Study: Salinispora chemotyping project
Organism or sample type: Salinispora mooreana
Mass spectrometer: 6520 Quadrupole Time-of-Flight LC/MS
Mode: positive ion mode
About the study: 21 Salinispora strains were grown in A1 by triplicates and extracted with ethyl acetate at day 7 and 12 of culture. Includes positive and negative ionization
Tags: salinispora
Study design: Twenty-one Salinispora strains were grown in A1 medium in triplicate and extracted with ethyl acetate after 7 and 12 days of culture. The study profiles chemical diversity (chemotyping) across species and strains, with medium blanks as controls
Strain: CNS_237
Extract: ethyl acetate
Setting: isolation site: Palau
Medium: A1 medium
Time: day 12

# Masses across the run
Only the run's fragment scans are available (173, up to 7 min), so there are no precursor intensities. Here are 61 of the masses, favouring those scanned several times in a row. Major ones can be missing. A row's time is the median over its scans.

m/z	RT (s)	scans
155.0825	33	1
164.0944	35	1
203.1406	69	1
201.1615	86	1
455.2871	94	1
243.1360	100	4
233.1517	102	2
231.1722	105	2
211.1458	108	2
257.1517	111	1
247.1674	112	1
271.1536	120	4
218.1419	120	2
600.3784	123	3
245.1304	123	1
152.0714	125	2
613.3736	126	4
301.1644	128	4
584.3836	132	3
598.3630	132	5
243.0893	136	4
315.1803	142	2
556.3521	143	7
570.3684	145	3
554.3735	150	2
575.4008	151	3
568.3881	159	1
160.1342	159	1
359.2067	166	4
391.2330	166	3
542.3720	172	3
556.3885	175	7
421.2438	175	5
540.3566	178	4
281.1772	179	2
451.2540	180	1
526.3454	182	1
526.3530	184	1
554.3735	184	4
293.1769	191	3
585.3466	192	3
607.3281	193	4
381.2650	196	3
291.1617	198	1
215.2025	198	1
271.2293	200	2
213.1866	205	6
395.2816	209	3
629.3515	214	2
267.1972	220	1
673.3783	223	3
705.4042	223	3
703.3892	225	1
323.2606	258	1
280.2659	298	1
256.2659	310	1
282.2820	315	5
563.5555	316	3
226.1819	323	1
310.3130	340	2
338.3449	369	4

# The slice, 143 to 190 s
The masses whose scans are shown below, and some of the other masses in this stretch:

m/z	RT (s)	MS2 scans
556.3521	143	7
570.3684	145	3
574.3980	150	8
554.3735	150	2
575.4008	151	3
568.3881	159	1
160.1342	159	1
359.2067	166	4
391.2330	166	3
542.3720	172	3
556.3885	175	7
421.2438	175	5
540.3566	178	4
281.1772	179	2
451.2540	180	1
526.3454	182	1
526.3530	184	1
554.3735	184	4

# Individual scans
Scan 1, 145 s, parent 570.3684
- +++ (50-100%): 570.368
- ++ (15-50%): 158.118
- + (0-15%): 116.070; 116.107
Small ions: 158.118 C8H16NO2+, 116.070 C5H10NO2+. Tentative formulas, best first: C30H52NO9+ 0.10. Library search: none.

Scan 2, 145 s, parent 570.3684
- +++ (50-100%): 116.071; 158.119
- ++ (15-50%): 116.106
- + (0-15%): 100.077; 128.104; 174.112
Ion formula C30H52NO9+; adduct and structure open.

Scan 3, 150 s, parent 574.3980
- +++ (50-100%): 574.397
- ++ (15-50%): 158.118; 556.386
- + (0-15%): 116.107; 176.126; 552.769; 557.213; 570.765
Losses from the precursor: H2O to 556.386. Tentative formulas, best first: C30H56NO9+ 0.78. Top candidate: [M+H]+ of C30H55NO9. Under C30H56NO9+: assigned product ions: 556.386 C30H54NO8+, 176.126 C8H18NO3+, 158.118 C8H16NO2+, 116.107 C6H14NO+. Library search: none.

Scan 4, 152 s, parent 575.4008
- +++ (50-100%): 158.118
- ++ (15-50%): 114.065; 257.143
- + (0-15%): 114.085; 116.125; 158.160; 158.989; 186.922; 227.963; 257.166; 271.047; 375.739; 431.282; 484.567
Small ions: 158.118 C8H16NO2+, 114.065 C4H8N3O+. No formula scored well. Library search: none.

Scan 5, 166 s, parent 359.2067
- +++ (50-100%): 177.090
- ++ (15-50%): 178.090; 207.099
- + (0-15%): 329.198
Ion formula C14H27N6O5+; adduct and structure open. Confidence 0.95. Likely class: Organonitrogen compounds. This scan alone may not settle the call.
Peak assignments: 207.099 = C7H15N2O5+

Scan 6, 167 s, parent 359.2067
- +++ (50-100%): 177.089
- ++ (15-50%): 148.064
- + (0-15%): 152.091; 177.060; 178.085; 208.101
Ion formula C14H27N6O5+; adduct and structure open. Confidence 0.94. Likely class: Organonitrogen compounds. This scan alone may not settle the call.
Peak assignments: 178.085 = C10H12NO2+ | 177.089 = C7H9N6+ | 177.060 = C4H9N4O4+ | 152.091 = C5H14NO4+

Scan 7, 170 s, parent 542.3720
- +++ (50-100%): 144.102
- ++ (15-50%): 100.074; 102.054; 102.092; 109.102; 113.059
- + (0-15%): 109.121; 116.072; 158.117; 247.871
Small ions: 144.102 C7H14NO2+, 109.102 C8H13+, 102.092 C5H12NO+, 102.054 C4H8NO2+. No formula scored well. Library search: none.

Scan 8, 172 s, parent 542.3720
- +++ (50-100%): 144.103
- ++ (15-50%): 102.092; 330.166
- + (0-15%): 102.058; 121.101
Small ions: 144.103 C7H14NO2+, 121.101 C9H13+, 102.092 C5H12NO+. No formula scored well. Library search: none.

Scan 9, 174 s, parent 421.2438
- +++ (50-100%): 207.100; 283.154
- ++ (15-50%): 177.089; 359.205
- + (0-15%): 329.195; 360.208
[M+H]+ of C16H32N6O7, probably COCOCN(COC)c1nc(N(COC)COC)nc(N(COC)COC)n1. Confidence 0.72. Likely class: Organonitrogen compounds.
Chance of each structure for C16H32N6O7 [M+H]+: COCOCN(COC)c1nc(N(COC)COC)nc(N(COC)COC)n1: 0.72 | none of these: 0.28
Peak assignments: 359.205 = C14H27N6O5+ from *CN(COC)c1nc(N(COC)COC)nc(N(COC)COC)n1 | 207.100 = C12H15O3+ | 177.089 = C7H9N6+

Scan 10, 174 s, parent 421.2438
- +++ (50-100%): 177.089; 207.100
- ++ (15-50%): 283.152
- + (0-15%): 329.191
[M+H]+ of C16H32N6O7, probably COCOCN(COC)c1nc(N(COC)COC)nc(N(COC)COC)n1. Confidence 0.75. Likely class: Organonitrogen compounds.
Chance of each structure for C16H32N6O7 [M+H]+: COCOCN(COC)c1nc(N(COC)COC)nc(N(COC)COC)n1: 0.75 | none of these: 0.25
Peak assignments: 177.089 = C7H9N6+

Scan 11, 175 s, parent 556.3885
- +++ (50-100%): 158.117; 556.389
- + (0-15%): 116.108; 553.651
Small ions: 116.108 C6H14NO+. Tentative formulas, best first: C30H54NO8+ 0.13. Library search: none.

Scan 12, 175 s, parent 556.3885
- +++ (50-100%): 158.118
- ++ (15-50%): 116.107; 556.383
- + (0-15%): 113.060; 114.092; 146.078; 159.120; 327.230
Small ions: 158.118 C8H16NO2+, 114.092 C6H12NO+, 113.060 C6H9O2+. No formula scored well. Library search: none.

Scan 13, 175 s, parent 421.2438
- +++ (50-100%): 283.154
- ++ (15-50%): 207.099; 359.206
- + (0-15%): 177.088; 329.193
[M+H]+ of C16H32N6O7, probably COCOCN(COC)c1nc(N(COC)COC)nc(N(COC)COC)n1. Confidence 0.74. Likely class: Organonitrogen compounds.
Chance of each structure for C16H32N6O7 [M+H]+: COCOCN(COC)c1nc(N(COC)COC)nc(N(COC)COC)n1: 0.74 | none of these: 0.26
Peak assignments: 329.193 = C13H25N6O4+ (loss of C3H8O3)

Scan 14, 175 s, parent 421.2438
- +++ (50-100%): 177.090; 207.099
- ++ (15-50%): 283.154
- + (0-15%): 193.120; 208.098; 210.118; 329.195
[M+H]+ of C16H32N6O7, probably COCOCN(COC)c1nc(N(COC)COC)nc(N(COC)COC)n1. Confidence 0.75. Likely class: Organonitrogen compounds.
Chance of each structure for C16H32N6O7 [M+H]+: COCOCN(COC)c1nc(N(COC)COC)nc(N(COC)COC)n1: 0.75 | none of these: 0.25
Peak assignments: 210.118 = C5H16N5O4+ | 207.099 = C8H11N6O+ | 177.090 = C11H13O2+

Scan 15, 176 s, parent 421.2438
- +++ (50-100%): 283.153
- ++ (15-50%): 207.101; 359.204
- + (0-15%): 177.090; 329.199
[M+H]+ of C16H32N6O7, probably COCOCN(COC)c1nc(N(COC)COC)nc(N(COC)COC)n1. Confidence 0.73. Likely class: Organonitrogen compounds.
Chance of each structure for C16H32N6O7 [M+H]+: COCOCN(COC)c1nc(N(COC)COC)nc(N(COC)COC)n1: 0.73 | none of these: 0.27
Peak assignments: 359.204 = C14H27N6O5+ from *CN(COC)c1nc(N(COC)COC)nc(N(COC)COC)n1 | 207.101 = C12H15O3+ | 177.090 = C11H13O2+

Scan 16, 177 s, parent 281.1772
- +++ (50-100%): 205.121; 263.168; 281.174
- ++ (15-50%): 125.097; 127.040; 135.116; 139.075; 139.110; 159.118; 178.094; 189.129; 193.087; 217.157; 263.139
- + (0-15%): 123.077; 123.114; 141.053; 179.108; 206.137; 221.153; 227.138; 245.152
Small ions: 127.040 C6H7O3+, 125.097 C8H13O+. No formula scored well. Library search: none.

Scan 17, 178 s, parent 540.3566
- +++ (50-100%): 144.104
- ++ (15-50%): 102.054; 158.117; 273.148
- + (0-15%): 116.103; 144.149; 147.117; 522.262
Small ions: 144.149 C7H18N3+, 102.054 C4H8NO2+. No formula scored well. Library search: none.

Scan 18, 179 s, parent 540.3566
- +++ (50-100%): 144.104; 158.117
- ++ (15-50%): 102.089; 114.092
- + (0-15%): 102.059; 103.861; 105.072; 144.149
Small ions: 144.149 C7H18N3+, 114.092 C6H12NO+. No formula scored well. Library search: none.

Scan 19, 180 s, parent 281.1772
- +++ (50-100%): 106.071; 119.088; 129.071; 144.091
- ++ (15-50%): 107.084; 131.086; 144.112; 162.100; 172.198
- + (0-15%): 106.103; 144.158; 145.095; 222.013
Small ions: 131.086 C10H11+. No formula scored well. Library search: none.

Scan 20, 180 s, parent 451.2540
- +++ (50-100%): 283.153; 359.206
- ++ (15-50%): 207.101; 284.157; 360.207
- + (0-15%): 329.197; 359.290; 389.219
Ion formula probably C17H35N6O8+. Confidence 0.57.
Chance of each structure for C17H34N6O8 [M+H]+: COCOCN(COC)c1nc(N(COC)COC)nc(N(COC)COCOC)n1: 0.16 | none of these: 0.84
Peak assignments: 359.206 = C16H29N3O6+• | 207.101 = C12H15O3+

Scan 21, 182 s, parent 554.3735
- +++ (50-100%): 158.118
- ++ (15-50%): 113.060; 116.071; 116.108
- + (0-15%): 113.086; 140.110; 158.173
Ion formula C30H52NO8+; adduct and structure open. Confidence 0.95. Likely class: Organooxygen compounds. This scan alone may not settle the call.
Peak assignments: 158.118 = C8H16NO2+ | 116.071 = C5H10NO2+ | 113.060 = C6H9O2+

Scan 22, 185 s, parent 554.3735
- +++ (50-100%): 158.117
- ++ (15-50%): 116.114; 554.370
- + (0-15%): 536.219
C30H52NO8+; most likely C30H51NO8 as [M+H]+. No structure assigned. Confidence 0.90. Likely class: Organooxygen compounds. This scan alone may not settle the call.
Chance of each structure for C30H51NO8 [M+H]+: CCC1OC(=O)CC(O)C(C)C(OC2OC(C)CC(N(C)C)C2O)C(C)CC(C)C(=O)C=CC2(C)OC2C1C: 0.17 | Izenamicin B2, CCC1OC(=O)CC(O)C(C)C(OC2OC(C)CC(N(C)C)C2O)C(C)CC(C)C(=O)C=CC(C)=CC1CO: 0.14 | CCC1OC(=O)C(C)C(O)C(C)C(OC2OC(C)CC(N(C)C)C2O)C(C)(OC)CC(C)=C2OC1(C)C=C2C: 0.05 | CCC1OC(=O)C(C)=CC(C)C(OC2OC(C)CC(N(C)C)C2O)C(C)(OC)CC(C)C(=O)C(C)=CC1(C)O: 0.03 | none of these: 0.61
Peak assignments: 554.370 = precursor | 158.117 = C8H16NO2+

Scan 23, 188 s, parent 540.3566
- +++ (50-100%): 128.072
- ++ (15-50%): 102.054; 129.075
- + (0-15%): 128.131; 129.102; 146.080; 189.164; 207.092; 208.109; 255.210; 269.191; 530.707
Small ions: 146.080 C6H12NO3+, 102.054 C4H8NO2+. No formula scored well. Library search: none.

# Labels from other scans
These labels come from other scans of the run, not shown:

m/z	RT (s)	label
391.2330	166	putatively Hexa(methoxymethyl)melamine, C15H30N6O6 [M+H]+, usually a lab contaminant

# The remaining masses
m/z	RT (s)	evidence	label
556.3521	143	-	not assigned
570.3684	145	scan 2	probably C30H52NO9+
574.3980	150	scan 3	not assigned
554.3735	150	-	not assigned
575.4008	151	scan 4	not assigned
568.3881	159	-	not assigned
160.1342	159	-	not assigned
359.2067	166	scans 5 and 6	probably C14H27N6O5+
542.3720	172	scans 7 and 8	not assigned
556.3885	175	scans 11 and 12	not assigned
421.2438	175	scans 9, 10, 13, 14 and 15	likely COCOCN(COC)c1nc(N(COC)COC)nc(N(COC)COC)n1, C16H32N6O7 [M+H]+, usually a lab contaminant
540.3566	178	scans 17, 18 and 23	not assigned
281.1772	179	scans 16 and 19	not assigned
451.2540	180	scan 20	tentatively C17H35N6O8+
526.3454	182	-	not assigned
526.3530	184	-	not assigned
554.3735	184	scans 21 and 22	probably C30H51NO8 [M+H]+